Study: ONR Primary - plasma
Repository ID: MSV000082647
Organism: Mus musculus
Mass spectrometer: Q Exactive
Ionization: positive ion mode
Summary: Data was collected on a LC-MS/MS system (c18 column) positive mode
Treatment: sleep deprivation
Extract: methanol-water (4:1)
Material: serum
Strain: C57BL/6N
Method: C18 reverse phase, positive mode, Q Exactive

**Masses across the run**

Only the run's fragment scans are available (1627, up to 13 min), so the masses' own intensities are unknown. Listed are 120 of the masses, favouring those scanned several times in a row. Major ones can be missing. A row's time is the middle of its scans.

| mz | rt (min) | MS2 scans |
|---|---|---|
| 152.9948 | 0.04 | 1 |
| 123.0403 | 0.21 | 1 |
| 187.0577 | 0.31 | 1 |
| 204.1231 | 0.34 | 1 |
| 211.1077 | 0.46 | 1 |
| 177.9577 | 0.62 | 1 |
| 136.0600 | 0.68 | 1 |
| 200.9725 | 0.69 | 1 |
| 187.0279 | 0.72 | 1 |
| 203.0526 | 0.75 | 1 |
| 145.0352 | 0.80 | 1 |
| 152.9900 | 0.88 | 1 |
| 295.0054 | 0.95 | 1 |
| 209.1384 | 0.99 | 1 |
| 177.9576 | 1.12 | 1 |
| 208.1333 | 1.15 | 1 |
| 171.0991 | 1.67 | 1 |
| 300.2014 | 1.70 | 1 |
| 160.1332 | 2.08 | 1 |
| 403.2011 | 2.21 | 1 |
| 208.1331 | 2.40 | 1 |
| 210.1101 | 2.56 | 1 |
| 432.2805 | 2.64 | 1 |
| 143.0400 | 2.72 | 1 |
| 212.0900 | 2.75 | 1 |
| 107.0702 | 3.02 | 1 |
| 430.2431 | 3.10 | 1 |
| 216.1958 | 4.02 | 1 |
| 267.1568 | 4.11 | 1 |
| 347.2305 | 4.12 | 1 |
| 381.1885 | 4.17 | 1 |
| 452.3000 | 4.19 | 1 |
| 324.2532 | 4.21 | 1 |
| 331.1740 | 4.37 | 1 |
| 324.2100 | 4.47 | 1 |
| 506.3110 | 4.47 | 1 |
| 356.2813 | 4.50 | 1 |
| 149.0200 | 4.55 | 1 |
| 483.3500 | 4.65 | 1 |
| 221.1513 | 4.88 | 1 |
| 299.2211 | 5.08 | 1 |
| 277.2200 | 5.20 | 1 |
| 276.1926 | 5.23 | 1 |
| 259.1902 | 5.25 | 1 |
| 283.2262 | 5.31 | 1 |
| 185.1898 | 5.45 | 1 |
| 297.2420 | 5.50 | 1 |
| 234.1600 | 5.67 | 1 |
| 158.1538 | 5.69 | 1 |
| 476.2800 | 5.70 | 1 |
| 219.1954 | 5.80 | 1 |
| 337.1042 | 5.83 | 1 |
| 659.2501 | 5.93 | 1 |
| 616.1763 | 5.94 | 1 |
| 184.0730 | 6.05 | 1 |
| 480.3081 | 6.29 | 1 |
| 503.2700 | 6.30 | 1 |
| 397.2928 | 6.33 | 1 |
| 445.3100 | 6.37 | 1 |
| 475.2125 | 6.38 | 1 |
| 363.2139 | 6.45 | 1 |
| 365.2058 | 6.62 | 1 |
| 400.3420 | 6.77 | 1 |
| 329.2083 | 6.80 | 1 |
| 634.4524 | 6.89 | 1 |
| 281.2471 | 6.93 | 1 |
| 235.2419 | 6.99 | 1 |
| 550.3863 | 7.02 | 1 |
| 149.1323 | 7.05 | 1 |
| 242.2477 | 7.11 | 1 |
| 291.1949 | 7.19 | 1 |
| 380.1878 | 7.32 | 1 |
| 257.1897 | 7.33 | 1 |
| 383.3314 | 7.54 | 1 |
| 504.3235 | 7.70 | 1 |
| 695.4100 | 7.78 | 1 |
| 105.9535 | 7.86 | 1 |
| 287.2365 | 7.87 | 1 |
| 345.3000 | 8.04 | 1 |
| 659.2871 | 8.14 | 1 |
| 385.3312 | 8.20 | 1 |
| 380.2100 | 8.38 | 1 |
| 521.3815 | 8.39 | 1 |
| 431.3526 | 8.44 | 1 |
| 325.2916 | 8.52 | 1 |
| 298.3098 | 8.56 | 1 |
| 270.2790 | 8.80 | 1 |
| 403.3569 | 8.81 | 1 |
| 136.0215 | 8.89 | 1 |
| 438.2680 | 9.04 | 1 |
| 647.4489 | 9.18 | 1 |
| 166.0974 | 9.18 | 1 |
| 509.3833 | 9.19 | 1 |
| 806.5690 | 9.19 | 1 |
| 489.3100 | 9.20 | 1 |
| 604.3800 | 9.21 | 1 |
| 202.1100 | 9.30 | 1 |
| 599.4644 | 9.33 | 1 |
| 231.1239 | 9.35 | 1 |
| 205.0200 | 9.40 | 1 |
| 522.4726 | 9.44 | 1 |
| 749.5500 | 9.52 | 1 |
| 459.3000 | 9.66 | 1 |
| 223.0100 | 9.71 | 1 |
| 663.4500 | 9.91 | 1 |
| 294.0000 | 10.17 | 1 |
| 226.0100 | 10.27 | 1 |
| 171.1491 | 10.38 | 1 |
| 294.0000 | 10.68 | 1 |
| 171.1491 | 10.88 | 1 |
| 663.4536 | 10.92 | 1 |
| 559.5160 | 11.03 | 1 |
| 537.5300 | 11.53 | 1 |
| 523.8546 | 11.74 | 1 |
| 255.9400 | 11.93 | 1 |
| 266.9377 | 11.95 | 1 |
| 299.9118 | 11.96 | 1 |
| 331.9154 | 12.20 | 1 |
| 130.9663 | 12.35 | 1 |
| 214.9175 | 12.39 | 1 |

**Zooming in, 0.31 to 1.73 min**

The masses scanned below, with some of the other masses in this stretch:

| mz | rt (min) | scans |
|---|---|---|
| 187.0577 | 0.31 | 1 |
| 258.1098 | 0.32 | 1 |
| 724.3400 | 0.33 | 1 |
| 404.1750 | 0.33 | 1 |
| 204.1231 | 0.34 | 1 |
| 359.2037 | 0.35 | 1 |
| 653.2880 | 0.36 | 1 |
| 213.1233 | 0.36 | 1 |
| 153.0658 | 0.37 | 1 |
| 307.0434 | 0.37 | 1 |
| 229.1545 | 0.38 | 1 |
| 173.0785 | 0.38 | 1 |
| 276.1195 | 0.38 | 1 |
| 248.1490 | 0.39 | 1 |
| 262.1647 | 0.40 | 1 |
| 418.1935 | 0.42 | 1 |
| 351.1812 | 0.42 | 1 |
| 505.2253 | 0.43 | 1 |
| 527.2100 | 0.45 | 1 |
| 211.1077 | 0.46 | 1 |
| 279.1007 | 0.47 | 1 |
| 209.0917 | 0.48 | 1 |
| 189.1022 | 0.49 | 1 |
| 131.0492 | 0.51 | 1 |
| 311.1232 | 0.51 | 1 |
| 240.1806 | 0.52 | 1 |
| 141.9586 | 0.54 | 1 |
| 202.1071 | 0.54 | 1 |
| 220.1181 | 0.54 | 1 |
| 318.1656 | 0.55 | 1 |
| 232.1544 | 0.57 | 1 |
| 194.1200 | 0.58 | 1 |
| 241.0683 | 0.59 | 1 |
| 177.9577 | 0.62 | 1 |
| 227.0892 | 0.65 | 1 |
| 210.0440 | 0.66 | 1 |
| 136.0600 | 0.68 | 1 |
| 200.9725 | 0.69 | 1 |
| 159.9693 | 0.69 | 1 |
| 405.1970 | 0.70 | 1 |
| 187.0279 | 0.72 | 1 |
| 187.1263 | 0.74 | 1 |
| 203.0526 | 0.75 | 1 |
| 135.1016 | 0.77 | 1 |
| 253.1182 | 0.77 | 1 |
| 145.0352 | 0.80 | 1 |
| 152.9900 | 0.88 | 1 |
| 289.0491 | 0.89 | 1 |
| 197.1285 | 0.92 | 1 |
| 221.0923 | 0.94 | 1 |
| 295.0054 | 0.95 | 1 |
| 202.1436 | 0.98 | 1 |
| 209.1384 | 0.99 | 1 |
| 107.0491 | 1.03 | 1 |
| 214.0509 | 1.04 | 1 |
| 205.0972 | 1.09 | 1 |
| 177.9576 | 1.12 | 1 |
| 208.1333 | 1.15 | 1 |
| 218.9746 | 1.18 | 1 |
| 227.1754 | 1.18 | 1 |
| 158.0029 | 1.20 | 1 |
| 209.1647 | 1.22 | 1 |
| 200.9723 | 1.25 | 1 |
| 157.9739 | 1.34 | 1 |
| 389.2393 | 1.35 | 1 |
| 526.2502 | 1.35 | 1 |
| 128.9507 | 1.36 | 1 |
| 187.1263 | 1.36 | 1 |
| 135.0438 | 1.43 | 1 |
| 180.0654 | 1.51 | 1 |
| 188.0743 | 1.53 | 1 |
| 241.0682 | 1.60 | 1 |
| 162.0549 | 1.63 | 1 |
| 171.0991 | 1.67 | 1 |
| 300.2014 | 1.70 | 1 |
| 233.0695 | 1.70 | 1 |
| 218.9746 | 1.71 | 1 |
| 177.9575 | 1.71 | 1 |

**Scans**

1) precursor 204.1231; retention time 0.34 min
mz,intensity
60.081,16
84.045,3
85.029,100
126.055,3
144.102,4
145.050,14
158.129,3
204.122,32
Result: Composition C9H18NO4+; not identified further. Confidence 1.00. Class: Carboxylic acids and derivatives.
Fragment ions: 60.081 C3H10N+ (loss of C6H8O4); 85.029 C4H5O2+ (loss of C5H13NO2); 145.050 C6H9O4+ (loss of C3H9N); 204.122 C9H18NO4+ (precursor)

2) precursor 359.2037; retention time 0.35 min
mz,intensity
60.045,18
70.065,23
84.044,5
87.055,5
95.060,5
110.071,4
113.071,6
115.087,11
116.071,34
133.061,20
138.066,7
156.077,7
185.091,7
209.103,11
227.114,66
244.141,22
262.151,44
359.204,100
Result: C14H27N6O5+; most likely C14H26N6O5 as [M+H]+. No structure assigned. Confidence 0.99. Class: Polypeptides.
Fragment ions: 60.045 C2H6NO+; 70.065 C4H8N+; 84.044 C4H6NO+; 87.055 C3H7N2O+; 95.060 C5H7N2+; 110.071 C5H8N3+; 113.071 C5H9N2O+; 115.087 C5H11N2O+; 116.071 C5H10NO2+; 133.061 C4H9N2O3+; 138.066 C6H8N3O+; 156.077 C6H10N3O2+; 185.091 C6H11N5O2+•; 209.103 C9H13N4O2+ (loss of C5H14N2O3); 227.114 C9H15N4O3+ (loss of C5H12N2O2); 244.141 C9H18N5O3+ (loss of C5H9NO2); 262.151 C9H20N5O4+ (loss of C5H7NO); 359.204 C14H27N6O5+ (precursor)
Structure candidates for C14H26N6O5 [M+H]+, most likely first: Ser-Arg-Pro, NC(N)=NCCCC(NC(=O)C(N)CO)C(=O)N1CCCC1C(=O)O, p=0.48; something else, p=0.52

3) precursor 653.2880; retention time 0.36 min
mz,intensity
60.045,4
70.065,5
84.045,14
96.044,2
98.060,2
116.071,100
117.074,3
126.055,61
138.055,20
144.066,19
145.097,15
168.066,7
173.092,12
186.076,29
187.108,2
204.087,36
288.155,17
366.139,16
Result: C26H45N4O15+; most likely C26H44N4O15 as [M+H]+. No structure assigned. Confidence 0.97. Class: Polypeptides.
Fragment ions: 60.045 C2H6NO+; 70.065 C4H8N+; 84.045 C4H6NO+; 116.071 C5H10NO2+; 126.055 C6H8NO2+; 138.055 C7H8NO2+; 144.066 C6H10NO3+; 145.097 C6H13N2O2+; 168.066 C8H10NO3+; 173.092 C7H13N2O3+; 186.076 C8H12NO4+; 204.087 C8H14NO5+; 288.155 C12H22N3O5+; 366.139 C14H24NO10+
Structure candidates for C26H44N4O15 [M+H]+, most likely first: CC(=O)NC1C(OC(C)C(N)C(=O)NC(C)C(=O)N2CCCC2C(=O)O)OC(CO)C(O)C1OC1OC(CO)C(O)C(O)C1O (in silico), p=0.18; something else, p=0.82

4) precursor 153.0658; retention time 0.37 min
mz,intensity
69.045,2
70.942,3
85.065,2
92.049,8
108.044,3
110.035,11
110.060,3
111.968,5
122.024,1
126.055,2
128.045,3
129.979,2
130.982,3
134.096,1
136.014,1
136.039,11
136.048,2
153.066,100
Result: C7H9N2O2+; most likely C7H8N2O2 as [M+H]+. No structure assigned. Confidence 0.95.
Fragment ions: 69.045 C3H5N2+ (loss of C4H4O2); 85.065 C5H9O+ (loss of C2N2O); 92.049 C6H6N+ (loss of CH3NO2); 108.044 C6H6NO+ (loss of CH3NO); 110.060 C6H8NO+ (loss of HNCO); 122.024 C6H4NO2+ (loss of CH5N); 126.055 C6H8NO2+ (loss of HCN); 136.039 C7H6NO2+ (loss of NH3); 153.066 C7H9N2O2+ (precursor)
Structure candidates for C7H8N2O2 [M+H]+, most likely first: N1-Methyl-2-pyridone-5-carboxamide, Cn1cc(C(N)=O)ccc1=O, p=0.31; N1-Methyl-4-pyridone-3-carboxamide, Cn1ccc(=O)c(C(N)=O)c1, p=0.04; 3-Amino-4-hydroxybenzamide, NC(=O)c1ccc(O)c(N)c1, p=0.04; something else, p=0.61

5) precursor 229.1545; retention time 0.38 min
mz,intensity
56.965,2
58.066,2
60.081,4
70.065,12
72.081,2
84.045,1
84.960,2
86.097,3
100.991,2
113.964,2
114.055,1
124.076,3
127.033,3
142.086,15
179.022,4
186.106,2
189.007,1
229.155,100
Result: Composition C11H21N2O3+; not identified further. Confidence 1.00. Class: Carboxylic acids and derivatives.
Fragment ions: 58.066 C3H8N+ (loss of C8H13NO3); 60.081 C3H10N+ (loss of C8H11NO3); 70.065 C4H8N+ (loss of C7H13NO3); 72.081 C4H10N+ (loss of C7H11NO3); 84.045 C4H6NO+ (loss of C7H15NO2); 86.097 C5H12N+ (loss of C6H9NO3); 114.055 C5H8NO2+ (loss of C6H13NO); 124.076 C7H10NO+ (loss of C4H11NO2); 142.086 C7H12NO2+ (loss of C4H9NO); 229.155 C11H21N2O3+ (precursor)
Structure candidates for C11H20N2O3 [M]+, most likely first: Tmap, CC(C(=O)N1CCCC1C(=O)[O-])[N+](C)(C)C, p=0.27; something else, p=0.73

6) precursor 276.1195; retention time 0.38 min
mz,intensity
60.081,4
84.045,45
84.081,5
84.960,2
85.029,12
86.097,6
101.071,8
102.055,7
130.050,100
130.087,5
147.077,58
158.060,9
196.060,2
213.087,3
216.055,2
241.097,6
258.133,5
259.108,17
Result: Composition C10H18N3O6+; not identified further. Confidence 1.00. Class: Carboxylic acids and derivatives.
Fragment ions: 60.081 C3H10N+; 84.045 C4H6NO+ (loss of C6H12N2O5); 84.081 C5H10N+ (loss of C5H8N2O6); 85.029 C4H5O2+ (loss of C6H13N3O4); 86.097 C5H12N+ (loss of C5H6N2O6); 101.071 C4H9N2O+ (loss of C6H9NO5); 102.055 C4H8NO2+ (loss of C6H10N2O4); 130.050 C5H8NO3+ (loss of C5H10N2O3); 130.087 C6H12NO2+ (loss of C4H6N2O4); 147.077 C5H11N2O3+ (loss of C5H7NO3)

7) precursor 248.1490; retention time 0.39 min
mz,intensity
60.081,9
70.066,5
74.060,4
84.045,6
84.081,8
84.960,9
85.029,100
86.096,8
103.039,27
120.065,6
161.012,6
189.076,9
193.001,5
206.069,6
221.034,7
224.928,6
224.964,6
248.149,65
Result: [M+H]+ of CAR 4:0;O, C11H21NO5 (rule-based lipid annotation).
Fragment ions: 60.081 C3H10N+ (loss of C8H12O5); 70.066 C4H8N+ (loss of C7H14O5); 74.060 C3H8NO+ (loss of C8H14O4); 84.045 C4H6NO+ (loss of C7H16O4); 84.081 C5H10N+ (loss of C6H12O5); 85.029 C4H5O2+ (loss of C7H17NO3); 86.096 C5H12N+ (loss of C6H10O5); 103.039 C4H7O3+ (loss of C7H15NO2); 120.065 C4H10NO3+ (loss of C7H12O2); 189.076 C8H13O5+ (loss of C3H9N); 248.149 C11H22NO5+ (precursor)

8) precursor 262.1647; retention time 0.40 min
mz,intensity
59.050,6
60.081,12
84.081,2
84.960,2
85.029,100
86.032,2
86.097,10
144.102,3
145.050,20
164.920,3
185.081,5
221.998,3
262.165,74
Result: acylcarnitine; CAR 5:0;O; C12H23NO5; [M+H]+.
Fragment ions: 59.050 C3H7O+; 60.081 C3H10N+; 85.029 C4H5O2+ (loss of C8H19NO3); 86.097 C5H12N+ (loss of C7H12O5); 145.050 C6H9O4+ (loss of C6H15NO); 185.081 C9H13O4+; 262.165 C12H24NO5+ (precursor)

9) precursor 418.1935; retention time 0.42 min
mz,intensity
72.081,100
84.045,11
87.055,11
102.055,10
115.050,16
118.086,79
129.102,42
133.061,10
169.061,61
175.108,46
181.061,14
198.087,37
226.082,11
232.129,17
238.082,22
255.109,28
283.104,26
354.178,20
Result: C16H28N5O8+; most likely C16H27N5O8 as [M+H]+. No structure assigned. Confidence 1.00. Class: Polypeptides.
Fragment ions: 72.081 C4H10N+; 84.045 C4H6NO+; 87.055 C3H7N2O+; 102.055 C4H8NO2+; 115.050 C4H7N2O2+; 118.086 C5H12NO2+; 129.102 C6H13N2O+; 133.061 C4H9N2O3+; 169.061 C7H9N2O3+; 175.108 C7H15N2O3+; 181.061 C8H9N2O3+; 198.087 C8H12N3O3+; 226.082 C9H12N3O4+ (loss of C7H16N2O4); 232.129 C9H18N3O4+ (loss of C7H10N2O4); 238.082 C10H12N3O4+ (loss of C6H16N2O4); 255.109 C10H15N4O4+ (loss of C6H13NO4); 283.104 C11H15N4O5+ (loss of C5H13NO3); 354.178 C15H24N5O5+ (loss of CH2O2 + H2O)
Structure candidates for C16H27N5O8 [M+H]+, most likely first: CC(C)C(NC(=O)CNC(=O)CNC(=O)CNC(=O)C(N)CCC(=O)O)C(=O)O (in silico), p=0.21; something else, p=0.79

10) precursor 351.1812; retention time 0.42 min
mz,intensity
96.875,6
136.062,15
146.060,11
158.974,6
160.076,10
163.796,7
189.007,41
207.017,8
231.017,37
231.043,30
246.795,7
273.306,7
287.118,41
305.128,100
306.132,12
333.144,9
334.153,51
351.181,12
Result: Tentative composition C20H23N4O2+.

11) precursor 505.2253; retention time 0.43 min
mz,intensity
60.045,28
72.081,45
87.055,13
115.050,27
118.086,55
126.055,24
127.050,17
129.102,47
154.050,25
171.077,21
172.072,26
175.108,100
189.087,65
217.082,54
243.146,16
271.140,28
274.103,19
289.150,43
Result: C19H33N6O10+; most likely C19H32N6O10 as [M+H]+. No structure assigned. Confidence 0.92. Class: Polypeptides.
Fragment ions: 60.045 C2H6NO+; 72.081 C4H10N+; 87.055 C3H7N2O+; 115.050 C4H7N2O2+; 118.086 C5H12NO2+; 126.055 C6H8NO2+; 127.050 C5H7N2O2+; 129.102 C6H13N2O+; 154.050 C7H8NO3+; 171.077 C7H11N2O3+; 172.072 C6H10N3O3+; 175.108 C7H15N2O3+; 189.087 C7H13N2O4+; 217.082 C8H13N2O5+; 271.140 C11H19N4O4+; 274.103 C10H16N3O6+; 289.150 C11H21N4O5+
Structure candidates for C19H32N6O10 [M+H]+, most likely first: CC(C)C(NC(=O)CNC(=O)CNC(=O)CNC(=O)C(CCC(=O)O)NC(=O)C(N)CO)C(=O)O (in silico), p=0.19; something else, p=0.81

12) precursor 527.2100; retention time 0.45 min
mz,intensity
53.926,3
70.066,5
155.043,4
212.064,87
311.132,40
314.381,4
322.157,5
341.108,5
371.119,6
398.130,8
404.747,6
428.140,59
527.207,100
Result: C19H32N6NaO10+; most likely C19H32N6O10 as [M+Na]+. No structure assigned. Confidence 0.95.
Fragment ions: 70.066 C4H8N+; 155.043 C4H8N2NaO3+; 212.064 C6H11N3NaO4+; 398.130 C15H20N5O8+; 527.207 C19H32N6NaO10+ (precursor)

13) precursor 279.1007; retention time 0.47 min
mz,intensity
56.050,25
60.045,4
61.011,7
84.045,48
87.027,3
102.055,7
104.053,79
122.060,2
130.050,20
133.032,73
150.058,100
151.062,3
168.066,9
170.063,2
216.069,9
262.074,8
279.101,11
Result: [M+H]+ of gamma-Glutamylmethionine (C10H18N2O5S); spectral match. CSCCC(N=C(O)CCC(N)C(=O)O)C(=O)O. Class: Carboxylic acids and derivatives.
Fragment ions: 56.050 C3H6N+; 61.011 C2H5S+; 84.045 C4H6NO+ (loss of C6H13NO4S); 87.027 C4H7S+ (loss of C6H12N2O5); 102.055 C4H8NO2+ (*CCC(N)C(=O)O); 104.053 C4H10NS+ (loss of C6H9NO5); 122.060 C7H8NO+; 130.050 C5H8NO3+ (loss of C5H11NO2S); 133.032 C5H9O2S+ (*C(CCSC)C(=O)O); 150.058 C5H12NO2S+ (loss of C5H7NO3); 168.066 C8H10NO3+; 170.063 C8H12NOS+ (loss of C2H7NO4); 216.069 C9H14NO3S+ (loss of CH5NO2); 262.074 C10H16NO5S+ (loss of NH3); 279.101 C10H19N2O5S+ (precursor)

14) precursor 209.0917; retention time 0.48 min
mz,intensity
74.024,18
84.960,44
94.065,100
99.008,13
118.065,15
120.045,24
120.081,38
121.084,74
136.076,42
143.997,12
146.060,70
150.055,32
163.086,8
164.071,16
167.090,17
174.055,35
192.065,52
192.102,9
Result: [M+H]+ of C10H12N2O3: Kynurenine, Nc1ccccc1C(=O)CC(N)C(=O)O. Confidence 0.95. Class: Organooxygen compounds.
Fragment ions: 74.024 C2H4NO2+ (loss of C8H9NO); 94.065 C6H8N+ (*c1ccccc1N); 99.008 C4H3O3+ (loss of C6H10N2); 118.065 C8H8N+ (loss of C2H5NO3); 120.045 C7H6NO+ (*C(=O)c1ccccc1N); 120.081 C8H10N+ (loss of C2H3NO3); 136.076 C8H10NO+ (*CC(=O)c1ccccc1N); 146.060 C9H8NO+ (loss of CH5NO2); 150.055 C8H8NO2+ (loss of C2H5NO); 163.086 C9H11N2O+ (loss of CH2O2); 164.071 C9H10NO2+ (loss of CH3NO); 174.055 C10H8NO2+ (loss of H2O + NH3); 192.065 C10H10NO3+ (loss of NH3)
Structure candidates for C10H12N2O3 [M+H]+, most likely first: Kynurenine, Nc1ccccc1C(=O)CC(N)C(=O)O, p=0.95; something else, p=0.05

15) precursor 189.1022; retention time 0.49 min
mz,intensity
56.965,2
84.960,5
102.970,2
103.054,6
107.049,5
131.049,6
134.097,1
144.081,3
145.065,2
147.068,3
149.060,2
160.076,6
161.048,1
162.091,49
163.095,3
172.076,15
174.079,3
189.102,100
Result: Composition C11H13N2O+; not identified further. Confidence 1.00.
Fragment ions: 103.054 C8H7+ (loss of C3H6N2O); 107.049 C7H7O+ (loss of C4H6N2); 131.049 C9H7O+ (loss of C2H6N2); 144.081 C10H10N+ (loss of CH3NO); 160.076 C10H10NO+ (loss of CH3N); 162.091 C10H12NO+ (loss of HCN); 172.076 C11H10NO+ (loss of NH3); 189.102 C11H13N2O+ (precursor)

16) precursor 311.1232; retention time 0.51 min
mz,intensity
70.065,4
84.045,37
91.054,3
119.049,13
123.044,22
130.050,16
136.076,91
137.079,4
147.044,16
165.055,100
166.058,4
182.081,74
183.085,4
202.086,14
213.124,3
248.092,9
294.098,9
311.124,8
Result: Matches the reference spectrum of Glutamyltyrosine. Formula C14H18N2O6, ion [M+H]+, structure NC(CCC(=O)NC(Cc1ccc(O)cc1)C(=O)O)C(=O)O. (Organic acids and derivatives > Carboxylic acids and derivatives).
Fragment ions: 84.045 C4H6NO+; 119.049 C8H7O+ (loss of C6H12N2O5); 123.044 C7H7O2+ (loss of C7H12N2O4); 130.050 C5H8NO3+ (*C(=O)CCC(N)C(=O)O); 136.076 C8H10NO+ tyrosine immonium; 147.044 C9H7O2+ (loss of C5H12N2O4); 165.055 C9H9O3+ (*C(Cc1ccc(O)cc1)C(=O)O); 182.081 C9H12NO3+ (*NC(Cc1ccc(O)cc1)C(=O)O); 202.086 C12H12NO2+ (loss of C2H7NO4); 248.092 C13H14NO4+ (loss of CH5NO2); 294.098 C14H16NO6+ (loss of NH3); 311.124 C14H19N2O6+ (precursor)

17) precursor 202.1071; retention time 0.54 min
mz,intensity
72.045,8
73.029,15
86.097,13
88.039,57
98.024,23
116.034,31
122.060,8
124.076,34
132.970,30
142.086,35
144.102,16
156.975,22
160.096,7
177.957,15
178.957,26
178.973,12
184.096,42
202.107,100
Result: Composition C9H16NO4+; not identified further. Confidence 1.00.
Fragment ions: 72.045 C3H6NO+ (loss of C6H10O3); 73.029 C3H5O2+ (loss of C6H11NO2); 86.097 C5H12N+ (loss of C4H4O4); 88.039 C3H6NO2+ (loss of C6H10O2); 98.024 C4H4NO2+ (loss of C5H12O2); 116.034 C4H6NO3+ (loss of C5H10O); 122.060 C7H8NO+; 124.076 C7H10NO+ (loss of C2H6O3); 142.086 C7H12NO2+ (loss of C2H4O2); 144.102 C7H14NO2+ (loss of C2H2O2); 160.096 C7H14NO3+ (loss of C2H2O); 184.096 C9H14NO3+ (loss of H2O); 202.107 C9H16NO4+ (precursor)

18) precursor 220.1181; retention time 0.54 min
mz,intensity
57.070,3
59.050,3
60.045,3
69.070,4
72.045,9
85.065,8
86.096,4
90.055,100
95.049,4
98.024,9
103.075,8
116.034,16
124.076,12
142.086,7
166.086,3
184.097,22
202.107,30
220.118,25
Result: [M+H]+, C9H17NO5, CC(C)(CO)C(O)C(=O)NCCC(=O)O, pantothenic acid [level 2]. Belongs to Organic oxygen compounds > Organooxygen compounds.
Fragment ions: 57.070 C4H9+ (loss of C5H9NO5); 59.050 C3H7O+ (loss of C6H11NO4); 69.070 C5H9+ (loss of C4H9NO5); 72.045 C3H6NO+ (loss of C6H12O4); 85.065 C5H9O+ (loss of C4H9NO4); 86.096 C5H12N+ (loss of C4H6O5); 90.055 C3H8NO2+ (loss of C6H10O3); 95.049 C6H7O+; 98.024 C4H4NO2+; 103.075 C5H11O2+ (*C(O)C(C)(C)CO); 116.034 C4H6NO3+ (*C(=O)NCCC(=O)O); 124.076 C7H10NO+; 142.086 C7H12NO2+ (loss of C2H6O3); 166.086 C9H12NO2+ (loss of 3 H2O); 184.097 C9H14NO3+ (loss of 2 H2O); 202.107 C9H16NO4+ (loss of H2O); 220.118 C9H18NO5+ (precursor)

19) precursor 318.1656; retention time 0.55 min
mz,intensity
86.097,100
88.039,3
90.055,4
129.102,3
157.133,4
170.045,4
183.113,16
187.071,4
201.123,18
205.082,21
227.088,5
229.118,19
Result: C13H24N3O6+; most likely C13H23N3O6 as [M+H]+. No structure assigned. Confidence 0.98. Class: Polypeptides.
Fragment ions: 86.097 C5H12N+; 157.133 C8H17N2O+ (loss of C5H7NO5); 183.113 C9H15N2O2+ (loss of C4H9NO4); 187.071 C7H11N2O4+ (loss of C6H13NO2); 201.123 C9H17N2O3+ (loss of C4H7NO3); 205.082 C7H13N2O5+ (loss of C6H11NO); 229.118 C10H17N2O4+ (loss of C3H7NO2)
Structure candidates for C13H23N3O6 [M+H]+, most likely first: Ile-Asp-Ala, CCC(C)C(N)C(=O)NC(CC(=O)O)C(=O)NC(C)C(=O)O, p=0.43; Leu-Asp-Ala, CC(C)CC(N)C(=O)NC(CC(=O)O)C(=O)NC(C)C(=O)O, p=0.09; something else, p=0.48

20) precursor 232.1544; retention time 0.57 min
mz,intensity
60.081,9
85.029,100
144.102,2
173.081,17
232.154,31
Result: acylcarnitine; CAR 4:0; C11H21NO4; [M+H]+. Branching and the place of the chain on the backbone are not determined.
Fragment ions: 60.081 C3H10N+ (loss of C8H12O4); 85.029 C4H5O2+ (loss of C7H17NO2); 173.081 C8H13O4+ (loss of C3H9N); 232.154 C11H22NO4+ (precursor)

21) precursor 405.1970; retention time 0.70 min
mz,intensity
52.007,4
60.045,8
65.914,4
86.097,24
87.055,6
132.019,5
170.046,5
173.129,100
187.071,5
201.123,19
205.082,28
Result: C16H29N4O8+; most likely C16H28N4O8 as [M+H]+. No structure assigned. Confidence 0.98. Class: Polypeptides.
Fragment ions: 60.045 C2H6NO+; 86.097 C5H12N+; 87.055 C3H7N2O+; 173.129 C8H17N2O2+; 187.071 C7H11N2O4+; 201.123 C9H17N2O3+; 205.082 C7H13N2O5+
Structure candidates for C16H28N4O8 [M+H]+, most likely first: CC(C)CC(NC(=O)C(N)CO)C(=O)NC(CC(=O)O)C(=O)NC(C)C(=O)O (in silico), p=0.17; something else, p=0.83

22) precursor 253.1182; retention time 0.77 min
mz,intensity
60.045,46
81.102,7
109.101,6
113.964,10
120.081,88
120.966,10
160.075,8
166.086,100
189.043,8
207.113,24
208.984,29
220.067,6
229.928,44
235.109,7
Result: [M+H]+ of C12H16N2O4; probably Ser-phe, NC(CO)C(=O)NC(Cc1ccccc1)C(=O)O or a near isomer. Confidence 0.89. Class: Carboxylic acids and derivatives.
Fragment ions: 60.045 C2H6NO+ (loss of C10H11NO3); 109.101 C8H13+ (loss of C4H4N2O4); 120.081 C8H10N+ (loss of C4H7NO4); 160.075 C10H10NO+ (loss of C2H7NO3); 166.086 C9H12NO2+ (loss of C3H5NO2); 207.113 C11H15N2O2+ (loss of CH2O2)

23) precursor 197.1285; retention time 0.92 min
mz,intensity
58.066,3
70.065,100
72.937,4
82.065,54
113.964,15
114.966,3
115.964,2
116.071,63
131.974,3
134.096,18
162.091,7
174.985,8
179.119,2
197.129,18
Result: Composition C10H17N2O2+; not identified further. Confidence 1.00. Class: Carboxylic acids and derivatives.
Fragment ions: 70.065 C4H8N+ (loss of C6H9NO2); 82.065 C5H8N+ (loss of C5H9NO2); 116.071 C5H10NO2+ (loss of C5H7N); 134.096 C9H12N+ (loss of CH5NO2); 162.091 C10H12NO+ (loss of H2O + NH3); 197.129 C10H17N2O2+ (precursor)

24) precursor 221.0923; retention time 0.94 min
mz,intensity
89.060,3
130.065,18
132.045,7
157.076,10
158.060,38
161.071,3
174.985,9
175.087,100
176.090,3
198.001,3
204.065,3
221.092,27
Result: C11H13N2O3+; most likely C11H12N2O3 as [M+H]+. No structure assigned. Confidence 0.96. Class: Indoles and derivatives.
Fragment ions: 130.065 C9H8N+ (loss of C2H5NO3); 132.045 C8H6NO+ (loss of C3H7NO2); 157.076 C10H9N2+ (loss of CH2O2 + H2O); 158.060 C10H8NO+ (loss of CH5NO2); 175.087 C10H11N2O+ (loss of CH2O2); 221.092 C11H13N2O3+ (precursor)
Structure candidates for C11H12N2O3 [M+H]+, most likely first: Oxindolylalanine, NC(CC1C(=O)Nc2ccccc21)C(=O)O, p=0.59; O=C(O)C1CC2c3ccccc3NOC2N1, p=0.04; 2-(3-amino-2-oxo-3,4-dihydro-1H-quinolin-4-yl)acetic acid, NC1C(=O)Nc2ccccc2C1CC(=O)O, p=0.04; O=C(O)C1CC2(O)c3ccccc3NC2N1, p=0.03; something else, p=0.30

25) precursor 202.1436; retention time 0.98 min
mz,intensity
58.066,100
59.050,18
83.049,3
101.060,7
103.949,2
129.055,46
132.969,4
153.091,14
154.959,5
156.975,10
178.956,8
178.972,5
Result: Composition C10H20NO3+; not identified further. Confidence 0.99.
Fragment ions: 58.066 C3H8N+ (loss of C7H12O3); 59.050 C3H7O+ (loss of C7H13NO2); 101.060 C5H9O2+ (loss of C5H11NO); 129.055 C6H9O3+ (loss of C4H11N); 153.091 C9H13O2+

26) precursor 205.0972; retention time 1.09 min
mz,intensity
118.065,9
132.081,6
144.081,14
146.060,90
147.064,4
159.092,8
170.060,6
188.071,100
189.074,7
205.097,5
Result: Level 2: Tryptophan | C11H12N2O2 | [M+H]+ | NC(Cc1c[nH]c2ccccc12)C(=O)O The isomer O=C(O)CNCc1c[nH]c2ccccc12 fits about as well. Compound class: Organoheterocyclic compounds > Indoles and derivatives.
Fragment ions: 118.065 C8H8N+ (loss of C3H5NO2); 132.081 C9H10N+ (loss of C2H3NO2); 144.081 C10H10N+ (loss of CH3NO2); 146.060 C9H8NO+ (loss of C2H5NO); 159.092 C10H11N2+ (loss of CH2O2); 170.060 C11H8NO+ (loss of H2O + NH3); 188.071 C11H10NO2+ (loss of NH3); 205.097 C11H13N2O2+ (precursor)

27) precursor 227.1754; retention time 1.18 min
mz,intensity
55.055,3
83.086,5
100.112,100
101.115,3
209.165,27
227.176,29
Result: Composition C12H23N2O2+; not identified further. Confidence 1.00.
Fragment ions: 83.086 C6H11+ (loss of C6H12N2O2); 100.112 C6H14N+ (loss of C6H9NO2); 209.165 C12H21N2O+ (loss of H2O); 227.176 C12H23N2O2+ (precursor)

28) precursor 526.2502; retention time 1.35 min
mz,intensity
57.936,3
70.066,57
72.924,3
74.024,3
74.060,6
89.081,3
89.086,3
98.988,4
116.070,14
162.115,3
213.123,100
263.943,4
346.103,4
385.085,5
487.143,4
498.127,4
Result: C23H36N5O9+; most likely C23H35N5O9 as [M+H]+. No structure assigned. Confidence 0.95.
Fragment ions: 70.066 C4H8N+; 74.060 C3H8NO+; 116.070 C5H10NO2+; 213.123 C10H17N2O3+

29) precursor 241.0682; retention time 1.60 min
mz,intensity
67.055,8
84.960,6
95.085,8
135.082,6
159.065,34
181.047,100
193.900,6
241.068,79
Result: triacetin, CC(=O)OCC(COC(C)=O)OC(C)=O or a close isomer (C9H14O6, [M+Na]+). Confidence 0.94. Class: Glycerolipids.
Fragment ions: 67.055 C5H7+ (loss of C4H7NaO6); 95.085 C7H11+ (loss of C2H3NaO6); 159.065 C7H11O4+ (loss of C2H3NaO2); 181.047 C7H10NaO4+ (loss of C2H4O2); 241.068 C9H14NaO6+ (precursor)
Structure candidates for C9H14O6 [M+Na]+, most likely first: triacetin, CC(=O)OCC(COC(C)=O)OC(C)=O, p=0.44; something else, p=0.56

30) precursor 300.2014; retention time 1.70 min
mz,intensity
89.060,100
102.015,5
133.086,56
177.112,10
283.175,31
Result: [M+NH4]+ of C12H26O7: Hexaethylene glycol, OCCOCCOCCOCCOCCOCCO. Confidence 0.94. Class: Organooxygen compounds.
Fragment ions: 89.060 C4H9O2+ (*CCOCCO); 133.086 C6H13O3+ (*CCOCCOCCO); 283.175 C12H27O7+ (loss of NH3)
Structure candidates for C12H26O7 [M+NH4]+, most likely first: Hexaethylene glycol, OCCOCCOCCOCCOCCOCCO, p=0.94; something else, p=0.06

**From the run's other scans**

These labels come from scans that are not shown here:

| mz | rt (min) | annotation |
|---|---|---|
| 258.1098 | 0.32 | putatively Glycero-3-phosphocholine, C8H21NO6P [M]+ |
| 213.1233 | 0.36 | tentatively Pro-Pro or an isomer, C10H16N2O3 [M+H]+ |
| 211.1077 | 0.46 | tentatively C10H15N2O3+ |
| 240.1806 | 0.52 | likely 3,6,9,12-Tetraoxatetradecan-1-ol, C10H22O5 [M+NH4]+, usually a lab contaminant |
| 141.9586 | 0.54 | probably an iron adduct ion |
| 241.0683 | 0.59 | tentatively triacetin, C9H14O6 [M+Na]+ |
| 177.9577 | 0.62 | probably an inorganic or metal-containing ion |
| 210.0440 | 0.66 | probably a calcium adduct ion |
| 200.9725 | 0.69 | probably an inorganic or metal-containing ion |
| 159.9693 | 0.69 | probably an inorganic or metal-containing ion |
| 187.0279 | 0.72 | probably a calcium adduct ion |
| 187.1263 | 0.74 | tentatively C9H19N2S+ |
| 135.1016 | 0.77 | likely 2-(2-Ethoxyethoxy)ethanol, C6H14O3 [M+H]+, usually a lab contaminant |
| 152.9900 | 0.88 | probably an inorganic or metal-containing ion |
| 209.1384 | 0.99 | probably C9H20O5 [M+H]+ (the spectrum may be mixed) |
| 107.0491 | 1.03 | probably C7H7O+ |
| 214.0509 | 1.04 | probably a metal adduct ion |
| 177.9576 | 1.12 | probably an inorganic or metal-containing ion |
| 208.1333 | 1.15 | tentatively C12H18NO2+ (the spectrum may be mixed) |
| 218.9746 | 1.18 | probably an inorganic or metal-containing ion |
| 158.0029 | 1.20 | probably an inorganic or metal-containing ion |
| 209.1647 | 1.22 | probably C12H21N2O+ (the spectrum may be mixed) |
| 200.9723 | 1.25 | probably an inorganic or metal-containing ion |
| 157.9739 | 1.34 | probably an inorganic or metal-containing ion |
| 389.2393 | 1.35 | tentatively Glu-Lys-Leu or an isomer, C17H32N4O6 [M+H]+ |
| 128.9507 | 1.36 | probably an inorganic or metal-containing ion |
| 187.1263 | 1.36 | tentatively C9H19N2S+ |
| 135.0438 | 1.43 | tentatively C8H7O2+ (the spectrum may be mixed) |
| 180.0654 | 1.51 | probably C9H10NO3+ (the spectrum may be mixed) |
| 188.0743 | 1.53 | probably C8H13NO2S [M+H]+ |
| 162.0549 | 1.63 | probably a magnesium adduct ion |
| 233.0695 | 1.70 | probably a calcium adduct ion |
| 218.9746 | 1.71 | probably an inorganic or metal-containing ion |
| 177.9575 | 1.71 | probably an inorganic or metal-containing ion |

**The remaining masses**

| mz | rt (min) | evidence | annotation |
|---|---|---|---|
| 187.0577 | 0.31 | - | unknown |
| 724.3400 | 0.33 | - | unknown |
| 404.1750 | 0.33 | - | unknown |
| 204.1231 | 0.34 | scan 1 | C9H18NO4+ |
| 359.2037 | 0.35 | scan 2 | probably C14H26N6O5 [M+H]+ |
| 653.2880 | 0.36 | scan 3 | probably C26H44N4O15 [M+H]+ |
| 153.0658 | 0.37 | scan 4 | probably C7H8N2O2 [M+H]+ |
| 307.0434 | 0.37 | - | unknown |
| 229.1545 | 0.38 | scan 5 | C11H21N2O3+ |
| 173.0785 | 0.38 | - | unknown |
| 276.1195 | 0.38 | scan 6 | C10H18N3O6+ |
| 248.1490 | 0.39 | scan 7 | CAR 4:0;O, C11H21NO5 [M+H]+ |
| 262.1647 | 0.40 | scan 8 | CAR 5:0;O, C12H23NO5 [M+H]+ |
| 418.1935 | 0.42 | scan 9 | probably C16H27N5O8 [M+H]+ |
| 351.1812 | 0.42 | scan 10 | tentatively C20H23N4O2+ |
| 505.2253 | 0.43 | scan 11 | probably C19H32N6O10 [M+H]+ |
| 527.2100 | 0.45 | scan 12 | probably C19H32N6O10 [M+Na]+ |
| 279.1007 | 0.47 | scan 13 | putatively gamma-Glutamylmethionine, C10H18N2O5S [M+H]+ |
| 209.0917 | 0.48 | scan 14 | Kynurenine, C10H12N2O3 [M+H]+ |
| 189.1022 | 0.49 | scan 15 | C11H13N2O+ |
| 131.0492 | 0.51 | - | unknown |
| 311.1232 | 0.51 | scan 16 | putatively Glutamyltyrosine, C14H18N2O6 [M+H]+ |
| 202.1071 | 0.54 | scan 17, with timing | probably [M+H-H2O]+ of the molecule that gives 220.1181 (putatively pantothenic acid) |
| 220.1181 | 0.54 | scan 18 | putatively pantothenic acid, C9H17NO5 [M+H]+ |
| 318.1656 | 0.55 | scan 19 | probably C13H23N3O6 [M+H]+ |
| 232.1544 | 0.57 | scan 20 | CAR 4:0, C11H21NO4 [M+H]+ |
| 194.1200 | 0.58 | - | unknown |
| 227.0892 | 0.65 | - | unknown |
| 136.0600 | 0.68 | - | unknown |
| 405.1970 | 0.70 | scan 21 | probably C16H28N4O8 [M+H]+ |
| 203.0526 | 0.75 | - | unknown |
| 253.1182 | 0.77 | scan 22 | likely Ser-phe or an isomer, C12H16N2O4 [M+H]+ |
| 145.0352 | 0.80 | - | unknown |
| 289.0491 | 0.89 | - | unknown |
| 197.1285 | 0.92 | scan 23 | C10H17N2O2+ |
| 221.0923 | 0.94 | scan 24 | probably C11H12N2O3 [M+H]+ |
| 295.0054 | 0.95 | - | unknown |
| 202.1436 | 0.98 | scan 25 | C10H20NO3+ |
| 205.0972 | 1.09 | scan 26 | putatively Tryptophan or an isomer, C11H12N2O2 [M+H]+ |
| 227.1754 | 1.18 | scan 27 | C12H23N2O2+ |
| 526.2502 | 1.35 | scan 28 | probably C23H35N5O9 [M+H]+ |
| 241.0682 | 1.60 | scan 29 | triacetin or an isomer, C9H14O6 [M+Na]+ |
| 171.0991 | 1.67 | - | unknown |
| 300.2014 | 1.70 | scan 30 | Hexaethylene glycol, C12H26O7 [M+NH4]+, usually a lab contaminant |

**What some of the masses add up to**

- At 0.54 min, 2 masses probably come from one molecule, putatively pantothenic acid (C9H17NO5): 220.1181 [M+H]+ and 202.1071 [M+H-H2O]+.